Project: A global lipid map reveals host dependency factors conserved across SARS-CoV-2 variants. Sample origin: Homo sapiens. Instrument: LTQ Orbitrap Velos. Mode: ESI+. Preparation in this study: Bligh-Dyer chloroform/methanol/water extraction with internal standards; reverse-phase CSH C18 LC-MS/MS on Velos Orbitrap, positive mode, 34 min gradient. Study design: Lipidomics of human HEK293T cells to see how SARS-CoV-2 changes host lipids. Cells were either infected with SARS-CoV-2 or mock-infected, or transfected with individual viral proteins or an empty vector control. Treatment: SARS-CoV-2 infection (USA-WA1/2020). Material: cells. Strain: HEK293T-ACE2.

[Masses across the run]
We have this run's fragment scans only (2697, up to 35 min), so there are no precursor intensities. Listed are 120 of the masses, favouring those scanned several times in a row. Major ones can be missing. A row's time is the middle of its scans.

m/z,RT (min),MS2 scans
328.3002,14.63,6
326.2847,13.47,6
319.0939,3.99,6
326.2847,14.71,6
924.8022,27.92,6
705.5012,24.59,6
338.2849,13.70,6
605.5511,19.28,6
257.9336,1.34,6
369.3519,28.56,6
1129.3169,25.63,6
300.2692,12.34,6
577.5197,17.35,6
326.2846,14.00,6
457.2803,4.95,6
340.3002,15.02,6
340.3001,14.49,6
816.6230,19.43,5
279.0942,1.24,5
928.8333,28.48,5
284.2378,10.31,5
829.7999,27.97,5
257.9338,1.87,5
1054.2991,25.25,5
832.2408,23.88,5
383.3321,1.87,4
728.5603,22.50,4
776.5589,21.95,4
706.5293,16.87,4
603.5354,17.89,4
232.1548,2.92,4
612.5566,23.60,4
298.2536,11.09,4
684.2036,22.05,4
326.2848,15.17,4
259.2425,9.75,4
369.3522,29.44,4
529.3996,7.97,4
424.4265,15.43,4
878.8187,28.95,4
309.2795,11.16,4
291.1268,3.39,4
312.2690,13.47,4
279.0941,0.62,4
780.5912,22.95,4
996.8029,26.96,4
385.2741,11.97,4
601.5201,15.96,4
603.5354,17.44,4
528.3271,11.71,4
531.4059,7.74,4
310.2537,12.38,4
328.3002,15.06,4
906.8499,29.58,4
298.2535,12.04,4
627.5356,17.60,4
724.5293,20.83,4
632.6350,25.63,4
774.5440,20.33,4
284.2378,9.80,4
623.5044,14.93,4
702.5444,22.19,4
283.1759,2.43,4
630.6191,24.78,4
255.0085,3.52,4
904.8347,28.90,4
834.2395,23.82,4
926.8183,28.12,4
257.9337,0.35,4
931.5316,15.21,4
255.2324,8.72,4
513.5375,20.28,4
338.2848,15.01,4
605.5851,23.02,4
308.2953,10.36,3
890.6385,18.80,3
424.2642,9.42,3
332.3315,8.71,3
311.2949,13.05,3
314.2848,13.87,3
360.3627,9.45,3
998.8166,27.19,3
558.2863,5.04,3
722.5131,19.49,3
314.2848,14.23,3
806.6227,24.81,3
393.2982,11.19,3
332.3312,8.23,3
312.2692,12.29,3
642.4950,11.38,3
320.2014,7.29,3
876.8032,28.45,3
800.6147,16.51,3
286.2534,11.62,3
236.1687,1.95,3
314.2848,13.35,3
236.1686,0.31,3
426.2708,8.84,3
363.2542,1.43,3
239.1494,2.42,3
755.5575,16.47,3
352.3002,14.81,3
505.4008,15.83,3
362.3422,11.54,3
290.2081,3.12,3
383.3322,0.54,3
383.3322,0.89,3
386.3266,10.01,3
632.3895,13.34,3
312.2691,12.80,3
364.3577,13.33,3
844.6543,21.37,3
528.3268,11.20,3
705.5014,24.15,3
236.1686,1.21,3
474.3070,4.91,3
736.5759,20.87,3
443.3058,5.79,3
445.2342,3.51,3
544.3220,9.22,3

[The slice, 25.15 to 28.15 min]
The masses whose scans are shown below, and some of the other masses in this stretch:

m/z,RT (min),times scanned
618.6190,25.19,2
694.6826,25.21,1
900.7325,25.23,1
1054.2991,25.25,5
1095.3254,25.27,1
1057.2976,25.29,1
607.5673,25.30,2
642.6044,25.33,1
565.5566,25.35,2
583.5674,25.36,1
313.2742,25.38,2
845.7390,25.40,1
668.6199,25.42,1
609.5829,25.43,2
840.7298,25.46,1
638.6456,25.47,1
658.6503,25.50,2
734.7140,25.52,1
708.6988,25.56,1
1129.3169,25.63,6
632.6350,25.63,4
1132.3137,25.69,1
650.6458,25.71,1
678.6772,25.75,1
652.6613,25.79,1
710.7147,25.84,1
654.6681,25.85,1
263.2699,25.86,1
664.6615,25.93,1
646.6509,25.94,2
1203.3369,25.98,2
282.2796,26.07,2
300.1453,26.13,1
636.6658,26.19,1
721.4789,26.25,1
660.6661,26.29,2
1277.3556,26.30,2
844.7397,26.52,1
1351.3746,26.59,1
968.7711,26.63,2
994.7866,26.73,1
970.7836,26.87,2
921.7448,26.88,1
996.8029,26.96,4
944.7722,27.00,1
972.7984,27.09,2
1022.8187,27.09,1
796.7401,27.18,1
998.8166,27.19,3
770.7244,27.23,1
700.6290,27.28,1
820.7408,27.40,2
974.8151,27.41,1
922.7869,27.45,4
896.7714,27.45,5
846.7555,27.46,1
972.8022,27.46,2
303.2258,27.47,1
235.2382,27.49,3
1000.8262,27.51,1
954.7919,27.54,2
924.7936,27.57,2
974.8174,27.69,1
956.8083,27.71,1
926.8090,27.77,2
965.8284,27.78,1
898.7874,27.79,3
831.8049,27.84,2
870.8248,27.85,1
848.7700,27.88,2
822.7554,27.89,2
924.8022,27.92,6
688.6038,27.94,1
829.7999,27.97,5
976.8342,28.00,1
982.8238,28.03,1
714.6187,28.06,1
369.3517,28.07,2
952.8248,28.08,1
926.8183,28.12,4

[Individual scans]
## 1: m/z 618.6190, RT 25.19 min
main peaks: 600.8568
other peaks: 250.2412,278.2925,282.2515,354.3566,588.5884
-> Reads as inorganic or metal-containing ion. Estimated probability 0.80.

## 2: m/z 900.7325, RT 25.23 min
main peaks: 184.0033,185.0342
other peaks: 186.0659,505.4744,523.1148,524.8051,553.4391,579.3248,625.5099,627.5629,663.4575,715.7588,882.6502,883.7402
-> A weak lead: PC 44:2, C52H100NO8P, [M+H]+. What was isolated is the M+2 isotope of that ion. Estimated probability 0.57.

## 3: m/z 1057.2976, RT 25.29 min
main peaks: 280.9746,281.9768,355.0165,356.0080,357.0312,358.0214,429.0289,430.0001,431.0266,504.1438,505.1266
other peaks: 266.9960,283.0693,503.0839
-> Reads as siloxane background ion. This scan alone may not settle the call. Estimated probability 0.93.

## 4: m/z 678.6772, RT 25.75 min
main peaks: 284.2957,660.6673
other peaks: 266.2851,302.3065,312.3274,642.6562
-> Assigned product ions: 660.6673 C44H86NO2+, 284.2957 C18H38NO+, 266.2851 C18H36N+. C44H88NO3+; most likely C44H87NO3 as [M+H]+. No structure assigned. Estimated probability 0.99. Class: Sphingolipids.

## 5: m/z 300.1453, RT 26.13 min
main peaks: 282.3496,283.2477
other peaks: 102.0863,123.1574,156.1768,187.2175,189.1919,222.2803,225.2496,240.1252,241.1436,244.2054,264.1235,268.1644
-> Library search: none. No confident formula. Precursor loses 2 H2O to 264.1235, C2H4O2 to 240.1252.

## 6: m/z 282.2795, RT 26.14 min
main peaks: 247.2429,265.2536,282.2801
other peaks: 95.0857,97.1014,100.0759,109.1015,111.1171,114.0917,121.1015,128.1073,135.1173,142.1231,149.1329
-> Assigned ions: 265.2536 C18H33O+, 247.2429 C18H31+, 111.1171 C8H15+, 97.1014 C7H13+. A weak lead: FA 18:1 amide, C18H35NO, [M+H]+. Estimated probability 0.61.

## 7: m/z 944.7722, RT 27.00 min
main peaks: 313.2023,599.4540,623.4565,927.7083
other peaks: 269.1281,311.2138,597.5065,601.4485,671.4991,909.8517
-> Composition C61H102NO6+; not identified further. Estimated probability 1.00. Class: Glycerolipids.

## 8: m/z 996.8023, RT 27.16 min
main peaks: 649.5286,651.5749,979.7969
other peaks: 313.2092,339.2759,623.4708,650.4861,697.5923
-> Composition C65H106NO6+; not identified further. Estimated probability 0.92.

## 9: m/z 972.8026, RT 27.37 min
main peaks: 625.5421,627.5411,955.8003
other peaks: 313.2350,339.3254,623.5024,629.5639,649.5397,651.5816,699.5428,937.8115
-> Peaks explained: 649.5397 C40H73O6+, 625.5421 C38H73O6+. Composition C63H106NO6+; not identified further.

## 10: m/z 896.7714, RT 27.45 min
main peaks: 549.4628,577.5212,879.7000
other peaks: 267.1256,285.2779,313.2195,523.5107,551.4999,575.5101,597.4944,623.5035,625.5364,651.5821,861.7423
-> Fragment formulas: 623.5035 C41H67O4+, 577.5212 C37H69O4+. C57H102NO6+; most likely C57H98O6 as [M+NH4]+. No structure assigned.

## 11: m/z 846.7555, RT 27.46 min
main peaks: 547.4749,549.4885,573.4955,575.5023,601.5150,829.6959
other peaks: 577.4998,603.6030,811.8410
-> Assigned ions: 549.4885 C35H65O4+, 547.4749 C35H63O4+. Composition C53H100NO6+; not identified further.

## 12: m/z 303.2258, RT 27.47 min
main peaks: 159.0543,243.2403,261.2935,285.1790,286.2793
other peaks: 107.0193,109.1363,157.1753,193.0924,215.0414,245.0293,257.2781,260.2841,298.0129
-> Ion formula probably C13H32N2NaO4+. Another ion of the same compound would help confirm this. Some main peaks are unassigned, so the spectrum may be mixed.

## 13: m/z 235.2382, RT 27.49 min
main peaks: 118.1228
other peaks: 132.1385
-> Fragments: 132.1385 C7H18NO+, 118.1228 C6H16NO+. Ion formula probably C12H31N2O2+. Estimated probability 0.81.

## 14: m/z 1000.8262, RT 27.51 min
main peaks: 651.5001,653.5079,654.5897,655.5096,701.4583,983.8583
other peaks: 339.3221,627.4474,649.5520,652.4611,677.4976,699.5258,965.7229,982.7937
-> Ion formula probably C65H108NO6+. What was isolated is the M+2 isotope of that ion.

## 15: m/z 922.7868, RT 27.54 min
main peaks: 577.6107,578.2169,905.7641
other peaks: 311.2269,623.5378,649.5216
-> Fragment formulas: 905.7641 C59H101O6+, 649.5216 C43H69O4+. Composition C59H104NO6+; not identified further.

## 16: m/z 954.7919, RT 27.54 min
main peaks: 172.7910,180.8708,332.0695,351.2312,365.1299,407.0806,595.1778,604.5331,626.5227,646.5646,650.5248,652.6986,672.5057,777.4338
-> Ion formula probably C63H104NO5+. Another ion of the same compound would help confirm this.

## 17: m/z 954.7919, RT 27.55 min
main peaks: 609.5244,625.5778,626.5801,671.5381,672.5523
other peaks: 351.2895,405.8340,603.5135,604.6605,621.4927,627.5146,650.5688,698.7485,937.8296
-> Ion formula probably C63H104NO5+. Another ion of the same compound would help confirm this.

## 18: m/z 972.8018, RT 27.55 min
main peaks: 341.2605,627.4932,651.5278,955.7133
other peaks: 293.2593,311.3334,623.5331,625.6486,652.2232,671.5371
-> Ion formula probably C63H106NO6+.

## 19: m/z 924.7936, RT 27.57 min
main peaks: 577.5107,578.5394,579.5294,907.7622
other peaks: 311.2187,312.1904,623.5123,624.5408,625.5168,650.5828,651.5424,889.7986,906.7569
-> Ion formula probably C59H104NO6+. What was isolated is the M+2 isotope of that ion.

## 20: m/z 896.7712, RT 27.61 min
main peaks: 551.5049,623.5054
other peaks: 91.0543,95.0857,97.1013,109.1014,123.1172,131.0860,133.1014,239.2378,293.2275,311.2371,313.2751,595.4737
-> Level 3: TG 54:6 | C57H98O6 | [M+NH4]+.

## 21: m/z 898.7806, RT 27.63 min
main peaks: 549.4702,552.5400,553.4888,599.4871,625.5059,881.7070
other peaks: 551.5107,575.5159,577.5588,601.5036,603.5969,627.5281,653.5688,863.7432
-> Ion formula probably C57H102NO6+. What was isolated is the M+2 isotope of that ion.

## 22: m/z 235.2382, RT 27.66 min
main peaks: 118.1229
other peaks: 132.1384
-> Assigned ions: 132.1384 C7H18NO+, 118.1229 C6H16NO+. Ion formula probably C12H31N2O2+. Estimated probability 0.68.

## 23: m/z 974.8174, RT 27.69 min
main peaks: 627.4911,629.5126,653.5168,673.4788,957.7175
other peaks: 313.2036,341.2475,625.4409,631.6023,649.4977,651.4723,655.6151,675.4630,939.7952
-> Fragment formulas: 653.5168 C42H69O5+, 631.6023 C42H79O3+, 341.2475 C23H33O2+. Ion formula probably C63H108NO6+.

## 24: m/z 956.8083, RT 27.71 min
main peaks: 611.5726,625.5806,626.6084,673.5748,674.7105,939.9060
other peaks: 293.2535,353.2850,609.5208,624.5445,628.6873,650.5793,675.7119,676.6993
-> Ion formula probably C63H106NO5+. Another ion of the same compound would help confirm this.

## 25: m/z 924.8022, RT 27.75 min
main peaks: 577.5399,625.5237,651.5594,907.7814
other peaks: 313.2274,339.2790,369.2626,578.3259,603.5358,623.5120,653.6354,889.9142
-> Ion formula probably C59H106NO6+. This scan alone may not settle the call.

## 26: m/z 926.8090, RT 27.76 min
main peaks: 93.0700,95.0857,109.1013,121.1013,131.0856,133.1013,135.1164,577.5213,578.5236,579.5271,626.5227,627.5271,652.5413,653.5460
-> Composition C59H106NO6+; not identified further. What was isolated is the M+2 isotope of that ion. Estimated probability 0.91.

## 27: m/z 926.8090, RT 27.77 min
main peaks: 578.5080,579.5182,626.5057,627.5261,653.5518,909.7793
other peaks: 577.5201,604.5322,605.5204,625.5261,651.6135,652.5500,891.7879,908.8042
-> Ion formula probably C59H106NO6+. What was isolated is the M+2 isotope of that ion. Estimated probability 0.82.

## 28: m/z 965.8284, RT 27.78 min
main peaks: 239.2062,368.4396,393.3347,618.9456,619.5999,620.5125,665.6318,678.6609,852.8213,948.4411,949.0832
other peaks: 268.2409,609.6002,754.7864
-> Ion formula probably C61H109N2O6+. Another ion of the same compound would help confirm this.

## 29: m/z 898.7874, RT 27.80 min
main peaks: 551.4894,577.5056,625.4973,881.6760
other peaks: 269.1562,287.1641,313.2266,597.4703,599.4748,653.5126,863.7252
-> Ion formula probably C57H104NO6+. Some main peaks are unassigned, so the spectrum may be mixed.

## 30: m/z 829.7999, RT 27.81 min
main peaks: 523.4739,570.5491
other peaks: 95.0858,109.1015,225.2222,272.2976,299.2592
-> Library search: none. No confident formula. Small ions: 109.1015 C8H13+, 95.0858 C7H11+.

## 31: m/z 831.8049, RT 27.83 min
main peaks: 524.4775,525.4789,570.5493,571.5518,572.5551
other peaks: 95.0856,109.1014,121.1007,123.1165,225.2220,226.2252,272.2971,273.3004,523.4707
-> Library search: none. No confident formula. Small ions: 109.1014 C8H13+, 95.0856 C7H11+.

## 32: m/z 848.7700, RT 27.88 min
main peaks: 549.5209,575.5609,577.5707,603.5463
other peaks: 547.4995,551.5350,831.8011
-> Ion formula probably C53H102NO6+. This scan alone may not settle the call.

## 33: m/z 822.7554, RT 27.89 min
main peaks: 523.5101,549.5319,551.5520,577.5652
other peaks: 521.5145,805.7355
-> Ion formula probably C51H100NO6+. This scan alone may not settle the call.

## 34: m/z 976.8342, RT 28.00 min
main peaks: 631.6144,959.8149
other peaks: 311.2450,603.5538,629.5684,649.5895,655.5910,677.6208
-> Ion formula probably C63H110NO6+. This scan alone may not settle the call.

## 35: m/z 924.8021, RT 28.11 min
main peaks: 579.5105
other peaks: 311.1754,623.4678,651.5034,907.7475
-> Composition C59H106NO6+; not identified further. This scan alone may not settle the call.

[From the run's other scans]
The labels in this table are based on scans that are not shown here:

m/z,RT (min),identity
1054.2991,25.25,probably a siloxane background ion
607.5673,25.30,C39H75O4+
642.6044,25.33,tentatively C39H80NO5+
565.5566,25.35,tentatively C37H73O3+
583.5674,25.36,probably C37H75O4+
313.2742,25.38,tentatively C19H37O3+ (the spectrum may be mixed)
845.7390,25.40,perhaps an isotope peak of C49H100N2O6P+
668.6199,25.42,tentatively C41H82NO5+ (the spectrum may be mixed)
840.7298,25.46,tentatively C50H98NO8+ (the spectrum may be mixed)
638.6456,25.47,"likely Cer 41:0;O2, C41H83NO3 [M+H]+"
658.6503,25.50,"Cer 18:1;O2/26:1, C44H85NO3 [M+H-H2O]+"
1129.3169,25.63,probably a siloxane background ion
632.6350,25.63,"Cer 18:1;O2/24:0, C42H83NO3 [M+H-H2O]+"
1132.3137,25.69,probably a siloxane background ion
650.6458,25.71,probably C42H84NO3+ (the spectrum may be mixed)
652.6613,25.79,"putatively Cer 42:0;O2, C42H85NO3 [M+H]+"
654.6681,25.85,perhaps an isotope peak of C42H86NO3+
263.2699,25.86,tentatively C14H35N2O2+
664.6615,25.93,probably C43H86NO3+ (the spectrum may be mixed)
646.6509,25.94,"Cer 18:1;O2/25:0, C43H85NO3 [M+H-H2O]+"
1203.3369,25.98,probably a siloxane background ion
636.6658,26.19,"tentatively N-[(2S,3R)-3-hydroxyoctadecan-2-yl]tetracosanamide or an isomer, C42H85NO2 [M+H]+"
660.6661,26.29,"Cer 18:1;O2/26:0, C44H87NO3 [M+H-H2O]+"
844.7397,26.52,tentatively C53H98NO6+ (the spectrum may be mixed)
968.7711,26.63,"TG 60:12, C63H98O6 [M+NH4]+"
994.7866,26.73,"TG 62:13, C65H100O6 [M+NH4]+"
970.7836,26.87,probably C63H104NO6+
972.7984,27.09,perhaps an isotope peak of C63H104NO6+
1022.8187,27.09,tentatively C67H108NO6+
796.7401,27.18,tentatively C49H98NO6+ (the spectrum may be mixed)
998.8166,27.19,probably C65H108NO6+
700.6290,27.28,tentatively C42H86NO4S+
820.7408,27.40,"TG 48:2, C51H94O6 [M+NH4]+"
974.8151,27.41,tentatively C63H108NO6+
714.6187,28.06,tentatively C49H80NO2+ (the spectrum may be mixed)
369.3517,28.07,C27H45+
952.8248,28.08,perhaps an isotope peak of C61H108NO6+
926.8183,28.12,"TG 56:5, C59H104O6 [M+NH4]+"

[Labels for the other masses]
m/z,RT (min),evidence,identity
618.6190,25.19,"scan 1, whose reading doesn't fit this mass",unlabelled
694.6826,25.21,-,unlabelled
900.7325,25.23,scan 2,perhaps an isotope peak of C52H101NO8P+
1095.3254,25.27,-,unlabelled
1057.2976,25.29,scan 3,probably a siloxane background ion
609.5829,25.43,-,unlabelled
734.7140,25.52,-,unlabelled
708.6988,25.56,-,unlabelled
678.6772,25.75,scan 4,probably C44H87NO3 [M+H]+
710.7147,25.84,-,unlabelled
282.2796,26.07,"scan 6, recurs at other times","tentatively FA 18:1 amide, C18H35NO [M+H]+, usually a lab contaminant (perhaps background, or a peak's tail)"
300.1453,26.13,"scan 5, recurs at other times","unlabelled (perhaps background, or a peak's tail)"
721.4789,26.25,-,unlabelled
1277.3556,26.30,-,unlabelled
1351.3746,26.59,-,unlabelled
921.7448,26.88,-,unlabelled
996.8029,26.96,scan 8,C65H106NO6+
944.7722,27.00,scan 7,C61H102NO6+
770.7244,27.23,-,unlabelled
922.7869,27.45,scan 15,probably C59H104NO6+
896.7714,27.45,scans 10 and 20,"TG 54:6, C57H98O6 [M+NH4]+"
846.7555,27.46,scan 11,probably C53H100NO6+
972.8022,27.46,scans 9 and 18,probably C63H106NO6+
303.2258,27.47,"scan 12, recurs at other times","tentatively C13H32N2NaO4+ (the spectrum may be mixed) (perhaps background, or a peak's tail)"
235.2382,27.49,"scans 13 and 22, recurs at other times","tentatively C12H31N2O2+ (perhaps background, or a peak's tail)"
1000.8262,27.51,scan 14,perhaps an isotope peak of C65H108NO6+
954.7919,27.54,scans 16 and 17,tentatively C63H104NO5+
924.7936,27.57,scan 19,perhaps an isotope peak of C59H104NO6+
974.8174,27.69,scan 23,tentatively C63H108NO6+
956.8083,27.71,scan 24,tentatively C63H106NO5+
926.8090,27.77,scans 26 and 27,perhaps an isotope peak of C59H106NO6+
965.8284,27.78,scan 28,tentatively C61H109N2O6+
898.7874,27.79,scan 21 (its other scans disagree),perhaps an isotope peak of C57H102NO6+
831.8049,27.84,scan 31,unlabelled
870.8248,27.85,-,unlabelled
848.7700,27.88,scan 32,tentatively C53H102NO6+
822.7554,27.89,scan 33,tentatively C51H100NO6+
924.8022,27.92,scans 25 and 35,tentatively C59H106NO6+
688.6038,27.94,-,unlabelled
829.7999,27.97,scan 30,unlabelled
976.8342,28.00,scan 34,tentatively C63H110NO6+
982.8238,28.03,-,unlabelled